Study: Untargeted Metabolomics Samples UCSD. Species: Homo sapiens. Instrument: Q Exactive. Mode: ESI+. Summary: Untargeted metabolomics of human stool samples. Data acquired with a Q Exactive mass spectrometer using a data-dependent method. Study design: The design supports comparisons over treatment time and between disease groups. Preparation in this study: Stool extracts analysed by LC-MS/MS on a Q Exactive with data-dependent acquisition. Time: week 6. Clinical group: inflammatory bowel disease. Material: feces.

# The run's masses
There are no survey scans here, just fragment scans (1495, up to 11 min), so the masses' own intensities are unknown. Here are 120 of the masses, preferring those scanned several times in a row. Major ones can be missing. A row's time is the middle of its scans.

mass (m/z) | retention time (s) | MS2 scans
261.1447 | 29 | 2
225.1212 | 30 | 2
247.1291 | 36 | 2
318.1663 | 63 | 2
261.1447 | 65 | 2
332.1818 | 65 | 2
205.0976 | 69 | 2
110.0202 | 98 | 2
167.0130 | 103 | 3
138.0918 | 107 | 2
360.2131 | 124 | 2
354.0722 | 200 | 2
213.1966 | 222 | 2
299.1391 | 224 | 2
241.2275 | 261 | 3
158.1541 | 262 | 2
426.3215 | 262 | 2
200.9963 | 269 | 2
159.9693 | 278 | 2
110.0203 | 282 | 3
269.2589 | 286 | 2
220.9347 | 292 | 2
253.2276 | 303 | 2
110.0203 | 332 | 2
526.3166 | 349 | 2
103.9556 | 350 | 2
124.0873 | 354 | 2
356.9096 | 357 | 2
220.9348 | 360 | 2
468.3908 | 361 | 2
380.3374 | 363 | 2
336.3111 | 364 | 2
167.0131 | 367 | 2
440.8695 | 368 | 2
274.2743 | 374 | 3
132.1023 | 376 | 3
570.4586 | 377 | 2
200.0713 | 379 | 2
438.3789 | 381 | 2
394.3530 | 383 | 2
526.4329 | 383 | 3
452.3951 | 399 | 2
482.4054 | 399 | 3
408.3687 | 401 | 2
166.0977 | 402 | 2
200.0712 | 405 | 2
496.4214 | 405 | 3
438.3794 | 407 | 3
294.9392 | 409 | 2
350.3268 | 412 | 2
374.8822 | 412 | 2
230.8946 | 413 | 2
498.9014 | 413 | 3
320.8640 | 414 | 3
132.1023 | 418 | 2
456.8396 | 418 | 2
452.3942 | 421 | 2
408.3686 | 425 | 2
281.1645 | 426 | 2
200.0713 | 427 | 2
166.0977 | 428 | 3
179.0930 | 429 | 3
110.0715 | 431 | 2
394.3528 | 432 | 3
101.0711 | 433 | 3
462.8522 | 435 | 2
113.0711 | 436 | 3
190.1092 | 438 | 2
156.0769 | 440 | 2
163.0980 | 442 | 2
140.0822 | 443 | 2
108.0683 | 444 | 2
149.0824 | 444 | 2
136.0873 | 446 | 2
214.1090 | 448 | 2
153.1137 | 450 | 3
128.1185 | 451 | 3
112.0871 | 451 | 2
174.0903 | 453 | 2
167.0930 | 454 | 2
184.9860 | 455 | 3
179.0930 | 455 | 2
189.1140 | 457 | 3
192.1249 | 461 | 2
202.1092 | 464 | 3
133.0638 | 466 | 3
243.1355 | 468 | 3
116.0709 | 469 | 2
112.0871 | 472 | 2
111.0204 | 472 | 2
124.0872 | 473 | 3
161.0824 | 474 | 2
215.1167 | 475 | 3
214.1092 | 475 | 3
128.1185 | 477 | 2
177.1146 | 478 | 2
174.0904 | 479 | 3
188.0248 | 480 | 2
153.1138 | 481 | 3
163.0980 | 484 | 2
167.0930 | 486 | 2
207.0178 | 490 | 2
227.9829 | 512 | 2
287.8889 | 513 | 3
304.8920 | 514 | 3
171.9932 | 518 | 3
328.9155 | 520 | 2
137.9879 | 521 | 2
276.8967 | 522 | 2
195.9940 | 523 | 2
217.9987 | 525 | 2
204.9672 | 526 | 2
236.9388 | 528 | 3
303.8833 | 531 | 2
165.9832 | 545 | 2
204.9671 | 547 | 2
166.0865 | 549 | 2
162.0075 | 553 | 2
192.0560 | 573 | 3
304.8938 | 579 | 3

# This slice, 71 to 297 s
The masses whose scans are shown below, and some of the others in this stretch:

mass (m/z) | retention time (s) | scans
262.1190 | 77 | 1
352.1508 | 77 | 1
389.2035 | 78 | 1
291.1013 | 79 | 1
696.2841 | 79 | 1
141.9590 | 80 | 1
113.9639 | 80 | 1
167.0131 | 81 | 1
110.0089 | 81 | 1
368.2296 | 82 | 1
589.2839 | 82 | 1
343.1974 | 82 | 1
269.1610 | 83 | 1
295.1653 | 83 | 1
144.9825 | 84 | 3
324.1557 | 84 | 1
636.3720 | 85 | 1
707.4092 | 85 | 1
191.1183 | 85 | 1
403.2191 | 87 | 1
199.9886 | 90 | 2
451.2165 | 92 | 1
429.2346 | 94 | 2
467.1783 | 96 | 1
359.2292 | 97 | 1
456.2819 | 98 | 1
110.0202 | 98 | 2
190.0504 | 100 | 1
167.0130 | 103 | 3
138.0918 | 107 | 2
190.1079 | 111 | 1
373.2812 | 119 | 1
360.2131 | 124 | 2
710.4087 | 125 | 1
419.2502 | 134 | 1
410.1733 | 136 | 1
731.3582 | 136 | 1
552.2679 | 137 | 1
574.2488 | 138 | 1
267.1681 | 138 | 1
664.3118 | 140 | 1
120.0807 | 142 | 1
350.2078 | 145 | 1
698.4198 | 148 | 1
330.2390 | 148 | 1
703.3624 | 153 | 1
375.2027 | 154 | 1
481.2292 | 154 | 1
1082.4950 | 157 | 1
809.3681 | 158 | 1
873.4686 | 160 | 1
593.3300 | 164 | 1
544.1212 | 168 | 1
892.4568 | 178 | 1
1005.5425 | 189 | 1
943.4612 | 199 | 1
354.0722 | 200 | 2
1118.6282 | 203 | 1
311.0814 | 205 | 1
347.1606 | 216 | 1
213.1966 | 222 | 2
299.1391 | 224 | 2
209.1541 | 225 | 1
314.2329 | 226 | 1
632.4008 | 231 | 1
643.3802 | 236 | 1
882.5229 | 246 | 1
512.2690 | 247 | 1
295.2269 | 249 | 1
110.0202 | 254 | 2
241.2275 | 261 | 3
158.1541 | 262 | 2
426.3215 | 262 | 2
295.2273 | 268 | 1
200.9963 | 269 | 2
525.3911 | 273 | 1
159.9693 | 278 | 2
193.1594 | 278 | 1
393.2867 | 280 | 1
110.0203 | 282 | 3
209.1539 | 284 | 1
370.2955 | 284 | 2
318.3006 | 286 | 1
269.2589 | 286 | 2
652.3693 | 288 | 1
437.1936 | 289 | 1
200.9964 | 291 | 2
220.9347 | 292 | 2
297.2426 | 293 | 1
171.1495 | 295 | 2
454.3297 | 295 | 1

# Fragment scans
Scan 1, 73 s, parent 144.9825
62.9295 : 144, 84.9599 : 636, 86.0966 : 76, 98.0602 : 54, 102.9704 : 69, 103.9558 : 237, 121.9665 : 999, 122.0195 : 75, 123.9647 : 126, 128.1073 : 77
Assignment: Likely inorganic or metal-containing ion.

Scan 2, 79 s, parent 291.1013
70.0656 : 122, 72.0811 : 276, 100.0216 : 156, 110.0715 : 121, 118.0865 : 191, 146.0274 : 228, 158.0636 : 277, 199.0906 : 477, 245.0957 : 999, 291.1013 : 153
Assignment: Ion C11H19N2O5S+, likely [M+H]+ of C11H18N2O5S; structure open. Class: Carboxylic acids and derivatives.
Fragment ions:
- 70.0656: C4H8N+
- 72.0811: C4H10N+
- 100.0216: C4H6NS+
- 118.0865: C5H12NO2+
- 146.0274: C5H8NO2S+
- 158.0636: C7H12NOS+
- 199.0906: C9H15N2OS+ (loss of C2H4O4)
- 245.0957: C10H17N2O3S+ (loss of CH2O2)
- 291.1013: C11H19N2O5S+ precursor
Ranked candidates for C11H18N2O5S [M+H]+:
- 0.19 CC(C)C(NC(=O)C1CSCC(C(=O)O)N1)C(=O)O (in silico)
- 0.81 not listed

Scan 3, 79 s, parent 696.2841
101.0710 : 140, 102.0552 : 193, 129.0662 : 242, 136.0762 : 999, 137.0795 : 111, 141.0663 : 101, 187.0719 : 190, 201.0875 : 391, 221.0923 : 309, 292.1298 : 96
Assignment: Small ions: 141.0663 C6H9N2O2+, 136.0762 C8H10NO+, 129.0662 C5H9N2O2+, 102.0552 C4H8NO2+, 101.0710 C4H9N2O+. Ranked ion formulas (unconfirmed): C28H46N3O17+, score 0.10. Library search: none.

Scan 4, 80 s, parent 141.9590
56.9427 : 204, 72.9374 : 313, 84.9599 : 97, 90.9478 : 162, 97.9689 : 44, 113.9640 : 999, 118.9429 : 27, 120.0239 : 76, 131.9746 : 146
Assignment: Likely inorganic or metal-containing ion.

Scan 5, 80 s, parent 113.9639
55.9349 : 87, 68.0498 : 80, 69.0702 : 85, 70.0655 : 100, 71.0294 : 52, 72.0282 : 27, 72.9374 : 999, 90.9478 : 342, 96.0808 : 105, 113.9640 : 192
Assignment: Probably not a sample metabolite as such: iron adduct ion, FeC2H4NO+.

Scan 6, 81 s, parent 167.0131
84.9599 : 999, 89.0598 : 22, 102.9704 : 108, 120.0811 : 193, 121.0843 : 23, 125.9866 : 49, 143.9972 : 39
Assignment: Probably not a sample metabolite as such: calcium adduct ion, CaC5H7N2O2+.

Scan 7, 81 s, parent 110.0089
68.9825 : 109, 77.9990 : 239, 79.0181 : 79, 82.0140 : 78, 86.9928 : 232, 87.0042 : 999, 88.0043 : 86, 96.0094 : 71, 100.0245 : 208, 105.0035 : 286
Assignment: Probably not a sample metabolite as such: magnesium adduct ion, MgC3H4NO2+.

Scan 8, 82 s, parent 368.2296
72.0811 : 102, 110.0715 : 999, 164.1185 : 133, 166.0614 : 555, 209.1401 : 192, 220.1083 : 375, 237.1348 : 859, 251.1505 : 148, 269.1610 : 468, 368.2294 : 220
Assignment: [M+H]+ of C17H29N5O4; a weak lead is CC(C)CC(NC(=O)C(Cc1cnc[nH]1)NC(=O)C(N)C(C)C)C(=O)O or something close to it.
Fragment ions:
- 72.0811: C4H10N+
- 110.0715: C5H8N3+
- 164.1185: C9H14N3+
- 166.0614: C7H8N3O2+
- 209.1401: C10H17N4O+
- 220.1083: C11H14N3O2+
- 237.1348: C11H17N4O2+
- 251.1505: C12H19N4O2+
- 269.1610: C12H21N4O3+ (loss of C5H9NO)
- 368.2294: C17H30N5O4+ precursor
Ranked candidates for C17H29N5O4 [M+H]+:
- 0.12 CCC(C)C(NC(=O)C(Cc1cnc[nH]1)NC(=O)C(N)C(C)C)C(=O)O
- 0.12 CC(C)CC(NC(=O)C(Cc1cnc[nH]1)NC(=O)C(N)C(C)C)C(=O)O
- 0.76 not listed

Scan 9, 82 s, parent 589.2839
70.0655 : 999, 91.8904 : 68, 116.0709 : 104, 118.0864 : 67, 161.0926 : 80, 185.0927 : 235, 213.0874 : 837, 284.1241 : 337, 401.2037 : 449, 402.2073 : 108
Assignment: Ion C24H41N6O11+, likely [M+H]+ of C24H40N6O11; structure open.
Fragment ions:
- 70.0655: C4H8N+
- 116.0709: C5H10NO2+
- 118.0864: C5H12NO2+
- 161.0926: C6H13N2O3+
- 185.0927: C8H13N2O3+
- 213.0874: C9H13N2O4+
- 284.1241: C12H18N3O5+

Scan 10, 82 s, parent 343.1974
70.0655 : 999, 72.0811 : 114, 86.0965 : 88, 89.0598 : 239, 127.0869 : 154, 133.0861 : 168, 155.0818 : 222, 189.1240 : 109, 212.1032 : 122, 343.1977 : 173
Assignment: Ion C15H27N4O5+, likely [M+H]+ of C15H26N4O5; structure open.
Fragment ions:
- 70.0655: C4H8N+
- 72.0811: C4H10N+
- 86.0965: C5H12N+
- 89.0598: C4H9O2+
- 127.0869: C6H11N2O+
- 133.0861: C6H13O3+
- 155.0818: C7H11N2O2+
- 189.1240: C8H17N2O3+
- 212.1032: C9H14N3O3+
- 343.1977: C15H27N4O5+ precursor

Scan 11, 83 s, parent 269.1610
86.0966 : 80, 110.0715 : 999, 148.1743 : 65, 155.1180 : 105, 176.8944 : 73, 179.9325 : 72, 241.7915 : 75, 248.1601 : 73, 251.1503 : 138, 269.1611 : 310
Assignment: [M+H]+ of C12H20N4O3; a weak lead is Histidinyl-Isoleucine, CCC(C)C(NC(=O)C(N)Cc1c[nH]cn1)C(=O)O or something close to it. Class: Carboxylic acids and derivatives.
Fragment ions:
- 86.0966: C5H12N+
- 110.0715: C5H8N3+
- 155.1180: C8H15N2O+
- 251.1503: C12H19N4O2+ (loss of H2O)
- 269.1611: C12H21N4O3+ precursor
Ranked candidates for C12H20N4O3 [M+H]+:
- 0.17 Histidinyl-Isoleucine, CCC(C)C(NC(=O)C(N)Cc1c[nH]cn1)C(=O)O
- 0.13 Histidinyl-Leucine, CC(C)CC(NC(=O)C(N)Cc1c[nH]cn1)C(=O)O
- 0.70 not listed

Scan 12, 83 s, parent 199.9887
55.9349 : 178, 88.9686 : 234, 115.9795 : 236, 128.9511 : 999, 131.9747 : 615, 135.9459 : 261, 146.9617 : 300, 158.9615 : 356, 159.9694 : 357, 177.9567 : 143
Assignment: Likely inorganic or metal-containing ion.

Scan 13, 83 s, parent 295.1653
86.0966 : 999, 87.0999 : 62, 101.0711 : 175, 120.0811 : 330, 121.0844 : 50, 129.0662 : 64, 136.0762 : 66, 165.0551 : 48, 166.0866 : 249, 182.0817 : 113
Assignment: [M+H]+ of C15H22N2O4; a weak lead is H-Leu-Tyr-OH, CC(C)CC(N)C(=O)NC(Cc1ccc(O)cc1)C(=O)O or something close to it. Class: Carboxylic acids and derivatives.
Fragment ions:
- 86.0966: C5H12N+
- 101.0711: C4H9N2O+
- 120.0811: C8H10N+
- 129.0662: C5H9N2O2+
- 136.0762: C8H10NO+
- 165.0551: C9H9O3+
- 166.0866: C9H12NO2+
- 182.0817: C9H12NO3+

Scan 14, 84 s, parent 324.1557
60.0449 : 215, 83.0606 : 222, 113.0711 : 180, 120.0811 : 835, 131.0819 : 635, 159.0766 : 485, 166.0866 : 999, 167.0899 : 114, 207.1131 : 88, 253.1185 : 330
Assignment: [M+H]+ of C15H21N3O5; probably Ala-Ser-Phe, CC(N)C(=O)NC(CO)C(=O)NC(Cc1ccccc1)C(=O)O or a near isomer. Class: Polypeptides.
Fragment ions:
- 60.0449: C2H6NO+
- 83.0606: C4H7N2+
- 113.0711: C5H9N2O+
- 120.0811: C8H10N+
- 131.0819: C5H11N2O2+
- 159.0766: C6H11N2O3+
- 166.0866: C9H12NO2+
- 207.1131: C11H15N2O2+
- 253.1185: C12H17N2O4+ (loss of C3H5NO)

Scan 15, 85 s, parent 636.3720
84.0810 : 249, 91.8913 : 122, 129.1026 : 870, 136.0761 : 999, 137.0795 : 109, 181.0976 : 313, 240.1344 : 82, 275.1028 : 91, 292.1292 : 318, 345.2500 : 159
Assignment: Ion C30H50N7O8+, likely [M+H]+ of C30H49N7O8; structure open. Class: Carboxylic acids and derivatives.
Fragment ions:
- 84.0810: C5H10N+
- 129.1026: C6H13N2O+
- 136.0761: C8H10NO+
- 181.0976: C9H13N2O2+
- 240.1344: C11H18N3O3+
- 275.1028: C14H15N2O4+
- 292.1292: C14H18N3O4+
- 345.2500: C16H33N4O4+
Ranked candidates for C30H49N7O8 [M+H]+:
- 0.22 CC(C)C(NC(=O)C(NC(=O)C(CCCCN)NC(=O)C(CCC(N)=O)NC(=O)C(N)Cc1ccc(O)cc1)C(C)C)C(=O)O (in silico)
- 0.78 not listed

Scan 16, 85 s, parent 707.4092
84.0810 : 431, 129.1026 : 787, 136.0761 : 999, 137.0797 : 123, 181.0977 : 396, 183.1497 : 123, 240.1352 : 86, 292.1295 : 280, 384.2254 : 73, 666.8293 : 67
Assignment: Ion C33H55N8O9+, likely [M+H]+ of C33H54N8O9; structure open. Class: Carboxylic acids and derivatives.
Fragment ions:
- 84.0810: C5H10N+
- 129.1026: C6H13N2O+
- 136.0761: C8H10NO+
- 181.0977: C9H13N2O2+
- 183.1497: C10H19N2O+
- 240.1352: C11H18N3O3+
- 292.1295: C14H18N3O4+
- 384.2254: C17H30N5O5+
Ranked candidates for C33H54N8O9 [M+H]+:
- 0.19 CC(NC(=O)C(NC(=O)C(NC(=O)C(CCCCN)NC(=O)C(CCC(N)=O)NC(=O)C(N)Cc1ccc(O)cc1)C(C)C)C(C)C)C(=O)O (in silico)
- 0.81 not listed

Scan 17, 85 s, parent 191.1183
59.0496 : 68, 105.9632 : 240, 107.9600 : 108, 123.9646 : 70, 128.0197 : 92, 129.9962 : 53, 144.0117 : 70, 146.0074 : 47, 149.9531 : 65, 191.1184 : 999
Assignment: Ion formula C11H15N2O+; adduct and structure open. This scan alone may not settle the call.

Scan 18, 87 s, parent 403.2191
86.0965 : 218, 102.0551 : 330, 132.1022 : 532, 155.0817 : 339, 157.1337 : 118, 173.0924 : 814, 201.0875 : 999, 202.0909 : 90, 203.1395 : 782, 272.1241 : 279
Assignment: Ion C17H31N4O7+, likely [M+H]+ of C17H30N4O7; structure open. Class: Polypeptides.
Fragment ions:
- 86.0965: C5H12N+
- 102.0551: C4H8NO2+
- 132.1022: C6H14NO2+
- 155.0817: C7H11N2O2+
- 157.1337: C8H17N2O+
- 173.0924: C7H13N2O3+
- 201.0875: C8H13N2O4+
- 203.1395: C9H19N2O3+
- 272.1241: C11H18N3O5+

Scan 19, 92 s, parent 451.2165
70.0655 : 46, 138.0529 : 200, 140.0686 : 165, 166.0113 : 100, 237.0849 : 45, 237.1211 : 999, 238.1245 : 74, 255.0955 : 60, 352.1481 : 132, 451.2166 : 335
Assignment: Ion C19H32N4NaO7+, likely [M+Na]+ of C19H32N4O7; structure open.
Fragment ions:
- 70.0655: C4H8N+
- 138.0529: C5H9NNaO2+
- 140.0686: C5H11NNaO2+
- 166.0113: C5H5NNaO4+
- 237.0849: C9H14N2NaO4+
- 237.1211: C10H18N2NaO3+
- 255.0955: C9H16N2NaO5+
- 352.1481: C14H23N3NaO6+ (loss of C5H9NO)
- 451.2166: C19H32N4NaO7+ precursor
Ranked candidates for C19H32N4O7 [M+Na]+:
- 0.14 CC(C)C(N)C(=O)NC(CC(=O)O)C(=O)N1CCCC1C(=O)NC(C(=O)O)C(C)C (in silico)
- 0.86 not listed

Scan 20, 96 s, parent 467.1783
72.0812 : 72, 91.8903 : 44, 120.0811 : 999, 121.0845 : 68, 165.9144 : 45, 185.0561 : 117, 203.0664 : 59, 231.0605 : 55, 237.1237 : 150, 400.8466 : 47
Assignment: Ion C20H27N4O9+, likely [M+H]+ of C20H26N4O9; structure open. Class: Polypeptides.
Fragment ions:
- 72.0812: C4H10N+
- 120.0811: C8H10N+
- 185.0561: C7H9N2O4+
- 203.0664: C7H11N2O5+
- 237.1237: C12H17N2O3+
Ranked candidates for C20H26N4O9 [M+H]+:
- 0.18 CC(NC(=O)C(Cc1ccccc1)NC(=O)C(CC(=O)O)NC(=O)C(N)CC(=O)O)C(=O)O (in silico)
- 0.82 not listed

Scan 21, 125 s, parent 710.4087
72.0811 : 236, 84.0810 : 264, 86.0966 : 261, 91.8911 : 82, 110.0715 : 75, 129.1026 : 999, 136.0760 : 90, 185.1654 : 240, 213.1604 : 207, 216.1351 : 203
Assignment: Small ions: 136.0760 C8H10NO+, 129.1026 C6H13N2O+, 110.0715 C5H8N3+, 86.0966 C5H12N+, 84.0810 C5H10N+, 72.0811 C4H10N+. Formula: undetermined. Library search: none.

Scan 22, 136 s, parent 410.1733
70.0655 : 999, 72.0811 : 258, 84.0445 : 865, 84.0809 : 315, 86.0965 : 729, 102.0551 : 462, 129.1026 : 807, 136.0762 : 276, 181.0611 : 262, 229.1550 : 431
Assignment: Small ions: 136.0762 C8H10NO+, 129.1026 C6H13N2O+, 102.0551 C4H8NO2+, 86.0965 C5H12N+, 84.0809 C5H10N+, 84.0445 C4H6NO+, 72.0811 C4H10N+, 70.0655 C4H8N+. Formula: undetermined. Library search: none.

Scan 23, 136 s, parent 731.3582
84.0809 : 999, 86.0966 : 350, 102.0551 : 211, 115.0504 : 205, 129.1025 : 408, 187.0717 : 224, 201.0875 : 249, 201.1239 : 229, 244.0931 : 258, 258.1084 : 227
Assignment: Ion C30H51N8O13+, likely [M+H]+ of C30H50N8O13; structure open. Class: Polypeptides.
Fragment ions:
- 84.0809: C5H10N+
- 86.0966: C5H12N+
- 102.0551: C4H8NO2+
- 115.0504: C4H7N2O2+
- 129.1025: C6H13N2O+
- 187.0717: C7H11N2O4+
- 201.0875: C8H13N2O4+
- 201.1239: C9H17N2O3+
- 244.0931: C9H14N3O5+
- 258.1084: C10H16N3O5+

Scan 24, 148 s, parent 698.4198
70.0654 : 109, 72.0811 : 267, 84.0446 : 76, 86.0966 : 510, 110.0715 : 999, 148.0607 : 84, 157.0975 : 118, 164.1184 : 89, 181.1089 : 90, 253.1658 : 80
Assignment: Ion C31H56N9O9+, likely [M+H]+ of C31H55N9O9; structure open. Class: Polypeptides. This scan alone may not settle the call.
Fragment ions:
- 70.0654: C4H8N+
- 72.0811: C4H10N+
- 84.0446: C4H6NO+
- 86.0966: C5H12N+
- 110.0715: C5H8N3+
- 148.0607: C5H10NO4+
- 157.0975: C7H13N2O2+
- 164.1184: C9H14N3+
- 181.1089: C8H13N4O+

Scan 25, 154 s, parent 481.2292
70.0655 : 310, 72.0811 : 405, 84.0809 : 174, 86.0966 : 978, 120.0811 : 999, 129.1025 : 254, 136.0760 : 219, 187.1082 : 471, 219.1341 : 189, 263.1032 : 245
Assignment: Ion C22H33N4O8+, likely [M+H]+ of C22H32N4O8; structure open. This scan alone may not settle the call.
Fragment ions:
- 70.0655: C4H8N+
- 72.0811: C4H10N+
- 84.0809: C5H10N+
- 86.0966: C5H12N+
- 120.0811: C8H10N+
- 129.1025: C6H13N2O+
- 136.0760: C8H10NO+
- 187.1082: C8H15N2O3+
- 219.1341: C9H19N2O4+
- 263.1032: C13H15N2O4+

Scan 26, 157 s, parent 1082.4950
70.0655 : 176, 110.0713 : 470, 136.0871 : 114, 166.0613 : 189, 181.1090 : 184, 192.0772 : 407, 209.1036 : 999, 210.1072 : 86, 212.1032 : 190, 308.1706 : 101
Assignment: Small ions: 136.0871 C7H10N3+, 110.0713 C5H8N3+, 70.0655 C4H8N+. Formula: undetermined. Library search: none.

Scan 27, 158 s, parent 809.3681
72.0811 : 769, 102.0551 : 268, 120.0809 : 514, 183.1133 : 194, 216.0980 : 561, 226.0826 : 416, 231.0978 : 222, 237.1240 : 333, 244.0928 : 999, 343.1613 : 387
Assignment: Small ions: 120.0809 C8H10N+, 102.0551 C4H8NO2+, 72.0811 C4H10N+. Formula: undetermined. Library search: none.

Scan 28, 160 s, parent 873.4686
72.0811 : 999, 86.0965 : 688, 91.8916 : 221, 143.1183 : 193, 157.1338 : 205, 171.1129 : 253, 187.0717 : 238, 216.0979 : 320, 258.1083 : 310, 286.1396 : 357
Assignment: Small ions: 171.1129 C8H15N2O2+, 157.1338 C8H17N2O+, 143.1183 C7H15N2O+, 86.0965 C5H12N+, 72.0811 C4H10N+. Formula: undetermined. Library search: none.

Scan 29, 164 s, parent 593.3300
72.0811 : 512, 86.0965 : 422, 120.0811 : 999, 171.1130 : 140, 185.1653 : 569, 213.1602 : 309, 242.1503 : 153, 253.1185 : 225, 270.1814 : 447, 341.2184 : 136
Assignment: Small ions: 171.1130 C8H15N2O2+, 120.0811 C8H10N+, 86.0965 C5H12N+, 72.0811 C4H10N+. Ranked ion formulas (unconfirmed): C28H45N6O8+, score 0.47. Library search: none.

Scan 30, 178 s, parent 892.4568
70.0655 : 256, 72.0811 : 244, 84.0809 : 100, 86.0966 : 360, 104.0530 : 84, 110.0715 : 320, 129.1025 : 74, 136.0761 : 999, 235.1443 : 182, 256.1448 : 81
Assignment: [M+H]+ of C44H61N9O11; a weak lead is CC(C)C(N)C(=O)NC(C(=O)NC(Cc1ccc(O)cc1)C(=O)N1CCCC1C(=O)NC(Cc1c[nH]c2ccccc12)C(=O)NC(C(=O)NC(CCC(N)=O)C(=O)O)C(C)O)C(C)C or something close to it.
Fragment ions:
- 70.0655: C4H8N+
- 72.0811: C4H10N+
- 84.0809: C5H10N+
- 86.0966: C5H12N+
- 110.0715: C5H8N3+
- 129.1025: C6H13N2O+
- 136.0761: C8H10NO+
- 235.1443: C13H19N2O2+
- 256.1448: C15H18N3O+

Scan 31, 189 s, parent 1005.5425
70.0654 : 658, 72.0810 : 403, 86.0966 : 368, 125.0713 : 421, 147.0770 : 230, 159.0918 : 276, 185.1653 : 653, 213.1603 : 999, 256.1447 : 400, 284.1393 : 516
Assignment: Ion C50H73N10O12+, likely [M+H]+ of C50H72N10O12; structure open. Class: Polypeptides.
Fragment ions:
- 70.0654: C4H8N+
- 72.0810: C4H10N+
- 86.0966: C5H12N+
- 125.0713: C6H9N2O+
- 147.0770: C5H11N2O3+
- 159.0918: C10H11N2+
- 185.1653: C10H21N2O+
- 213.1603: C11H21N2O2+
- 256.1447: C15H18N3O+
- 284.1393: C16H18N3O2+
Ranked candidates for C50H72N10O12 [M+H]+:
- 0.13 CC(C)CC(N)C(=O)NC(C(=O)NC(C(=O)NC(Cc1ccc(O)cc1)C(=O)N1CCCC1C(=O)NC(Cc1c[nH]c2ccccc12)C(=O)NC(C(=O)NC(CCC(N)=O)C(=O)O)C(C)O)C(C)C)C(C)C (in silico)
- 0.87 not listed

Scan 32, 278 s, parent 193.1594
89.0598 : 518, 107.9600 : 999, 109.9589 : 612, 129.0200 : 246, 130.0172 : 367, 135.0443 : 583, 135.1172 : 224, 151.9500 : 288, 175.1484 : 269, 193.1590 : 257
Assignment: Best ion formula, uncertain: C13H21O+. The call may need more than this one scan. Some main peaks are unassigned, so the spectrum may be mixed.

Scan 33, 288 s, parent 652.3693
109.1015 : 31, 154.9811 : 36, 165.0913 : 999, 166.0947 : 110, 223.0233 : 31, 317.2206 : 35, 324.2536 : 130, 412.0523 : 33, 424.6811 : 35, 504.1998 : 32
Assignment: Best ion formula, uncertain: C34H54NO11+.
Fragment ions:
- 165.0913: C10H13O2+
- 324.2536: C19H34NO3+

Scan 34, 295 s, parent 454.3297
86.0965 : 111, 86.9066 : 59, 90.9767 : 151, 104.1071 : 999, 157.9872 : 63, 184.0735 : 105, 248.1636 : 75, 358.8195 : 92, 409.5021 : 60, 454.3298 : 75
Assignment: Tentatively the lipid LPC O-14:0 (C22H48NO6P, [M+H]+).
Fragment ions:
- 86.0965: C5H12N+
- 104.1071: C5H14NO+
- 184.0735: C5H15NO4P+
- 454.3298: C22H49NO6P+ precursor

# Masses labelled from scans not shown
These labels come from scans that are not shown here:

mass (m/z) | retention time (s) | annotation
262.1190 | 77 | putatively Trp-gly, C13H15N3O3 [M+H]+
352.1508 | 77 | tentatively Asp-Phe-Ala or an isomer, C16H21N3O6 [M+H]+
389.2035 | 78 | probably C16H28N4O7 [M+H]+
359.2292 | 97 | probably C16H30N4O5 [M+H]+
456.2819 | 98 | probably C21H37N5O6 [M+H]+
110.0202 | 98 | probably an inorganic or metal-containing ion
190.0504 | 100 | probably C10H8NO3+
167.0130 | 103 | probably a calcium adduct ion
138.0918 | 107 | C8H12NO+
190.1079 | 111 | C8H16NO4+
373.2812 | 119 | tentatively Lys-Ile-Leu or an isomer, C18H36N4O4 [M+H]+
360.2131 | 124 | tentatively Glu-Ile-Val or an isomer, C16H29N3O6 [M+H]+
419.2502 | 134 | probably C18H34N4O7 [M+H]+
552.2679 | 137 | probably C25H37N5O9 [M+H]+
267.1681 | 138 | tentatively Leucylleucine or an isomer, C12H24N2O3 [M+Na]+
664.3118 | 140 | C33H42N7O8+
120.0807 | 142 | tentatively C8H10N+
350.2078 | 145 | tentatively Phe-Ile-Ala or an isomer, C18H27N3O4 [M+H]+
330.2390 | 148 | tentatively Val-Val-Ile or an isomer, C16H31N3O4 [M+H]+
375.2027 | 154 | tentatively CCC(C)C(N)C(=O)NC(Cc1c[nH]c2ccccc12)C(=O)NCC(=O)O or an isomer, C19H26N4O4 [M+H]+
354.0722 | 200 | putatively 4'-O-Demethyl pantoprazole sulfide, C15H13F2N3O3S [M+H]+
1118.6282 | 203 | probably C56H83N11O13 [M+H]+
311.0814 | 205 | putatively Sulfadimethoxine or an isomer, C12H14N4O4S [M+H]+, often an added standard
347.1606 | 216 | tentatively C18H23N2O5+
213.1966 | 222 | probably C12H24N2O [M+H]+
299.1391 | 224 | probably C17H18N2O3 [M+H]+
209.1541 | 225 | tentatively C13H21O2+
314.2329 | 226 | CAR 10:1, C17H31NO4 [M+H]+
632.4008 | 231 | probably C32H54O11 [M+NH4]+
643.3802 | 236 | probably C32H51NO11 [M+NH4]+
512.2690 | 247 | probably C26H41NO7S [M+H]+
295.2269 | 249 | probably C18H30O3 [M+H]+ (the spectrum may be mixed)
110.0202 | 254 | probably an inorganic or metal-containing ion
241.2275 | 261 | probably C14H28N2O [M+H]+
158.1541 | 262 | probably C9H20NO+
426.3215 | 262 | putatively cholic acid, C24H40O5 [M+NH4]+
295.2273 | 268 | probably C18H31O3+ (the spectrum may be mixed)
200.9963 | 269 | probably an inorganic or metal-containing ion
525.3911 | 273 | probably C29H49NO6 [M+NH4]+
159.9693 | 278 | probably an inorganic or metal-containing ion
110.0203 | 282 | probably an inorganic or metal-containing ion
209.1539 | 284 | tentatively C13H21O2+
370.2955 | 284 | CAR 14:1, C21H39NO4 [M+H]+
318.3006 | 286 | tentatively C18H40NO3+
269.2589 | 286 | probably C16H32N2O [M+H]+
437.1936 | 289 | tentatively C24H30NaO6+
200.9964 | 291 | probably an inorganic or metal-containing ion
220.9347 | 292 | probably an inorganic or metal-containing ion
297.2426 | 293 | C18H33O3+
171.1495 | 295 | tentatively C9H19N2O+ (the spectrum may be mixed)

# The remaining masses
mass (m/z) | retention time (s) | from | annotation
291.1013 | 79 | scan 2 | probably C11H18N2O5S [M+H]+
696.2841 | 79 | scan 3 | unlabelled
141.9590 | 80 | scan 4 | probably an inorganic or metal-containing ion
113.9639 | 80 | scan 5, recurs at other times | probably an iron adduct ion (perhaps background, or a peak's tail)
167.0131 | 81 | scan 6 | probably a calcium adduct ion
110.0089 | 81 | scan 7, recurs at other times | probably a magnesium adduct ion (perhaps background, or a peak's tail)
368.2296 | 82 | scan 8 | tentatively CC(C)CC(NC(=O)C(Cc1cnc[nH]1)NC(=O)C(N)C(C)C)C(=O)O or an isomer, C17H29N5O4 [M+H]+
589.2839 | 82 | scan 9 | probably C24H40N6O11 [M+H]+
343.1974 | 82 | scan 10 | probably C15H26N4O5 [M+H]+
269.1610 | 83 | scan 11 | tentatively Histidinyl-Isoleucine or an isomer, C12H20N4O3 [M+H]+
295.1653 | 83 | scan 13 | tentatively H-Leu-Tyr-OH or an isomer, C15H22N2O4 [M+H]+
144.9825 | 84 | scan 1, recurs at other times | probably an inorganic or metal-containing ion (perhaps background, or a peak's tail)
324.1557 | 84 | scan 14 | likely Ala-Ser-Phe or an isomer, C15H21N3O5 [M+H]+
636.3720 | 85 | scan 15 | probably C30H49N7O8 [M+H]+
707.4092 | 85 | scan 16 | probably C33H54N8O9 [M+H]+
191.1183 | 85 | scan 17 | probably C11H15N2O+
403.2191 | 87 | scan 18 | probably C17H30N4O7 [M+H]+
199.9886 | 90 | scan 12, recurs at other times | probably an inorganic or metal-containing ion (perhaps background, or a peak's tail)
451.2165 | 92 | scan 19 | probably C19H32N4O7 [M+Na]+
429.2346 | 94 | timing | probably [M+H]+ of the molecule that gives 451.2165 (C19H32N4O7)
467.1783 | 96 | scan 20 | probably C20H26N4O9 [M+H]+
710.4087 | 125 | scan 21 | unlabelled
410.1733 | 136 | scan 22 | unlabelled
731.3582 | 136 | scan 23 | probably C30H50N8O13 [M+H]+
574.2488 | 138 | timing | probably [M+Na]+ of the molecule that gives 552.2679 (C25H37N5O9)
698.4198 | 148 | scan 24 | probably C31H55N9O9 [M+H]+
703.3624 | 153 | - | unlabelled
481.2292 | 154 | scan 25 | probably C22H32N4O8 [M+H]+
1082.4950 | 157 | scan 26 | unlabelled
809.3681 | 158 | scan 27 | unlabelled
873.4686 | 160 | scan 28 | unlabelled
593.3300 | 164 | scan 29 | unlabelled
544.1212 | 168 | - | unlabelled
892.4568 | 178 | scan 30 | tentatively CC(C)C(N)C(=O)NC(C(=O)NC(Cc1ccc(O)cc1)C(=O)N1CCCC1C(=O)NC(Cc1c[nH]c2ccccc12)C(=O)NC(C(=O)NC(CCC(N)=O)C(=O)O)C(C)O)C(C)C or an isomer, C44H61N9O11 [M+H]+
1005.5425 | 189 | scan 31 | probably C50H72N10O12 [M+H]+
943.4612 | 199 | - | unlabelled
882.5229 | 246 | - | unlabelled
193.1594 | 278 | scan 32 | tentatively C13H21O+ (the spectrum may be mixed)
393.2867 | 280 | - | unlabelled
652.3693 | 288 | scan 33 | tentatively C34H54NO11+
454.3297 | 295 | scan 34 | tentatively LPC O-14:0, C22H48NO6P [M+H]+

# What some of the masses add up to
- At 92 s, 2 masses probably come from one molecule, C19H32N4O7: 451.2165 [M+Na]+ and 429.2346 [M+H]+.
- At 137 s, 2 masses probably come from one molecule, C25H37N5O9: 552.2679 [M+H]+ and 574.2488 [M+Na]+.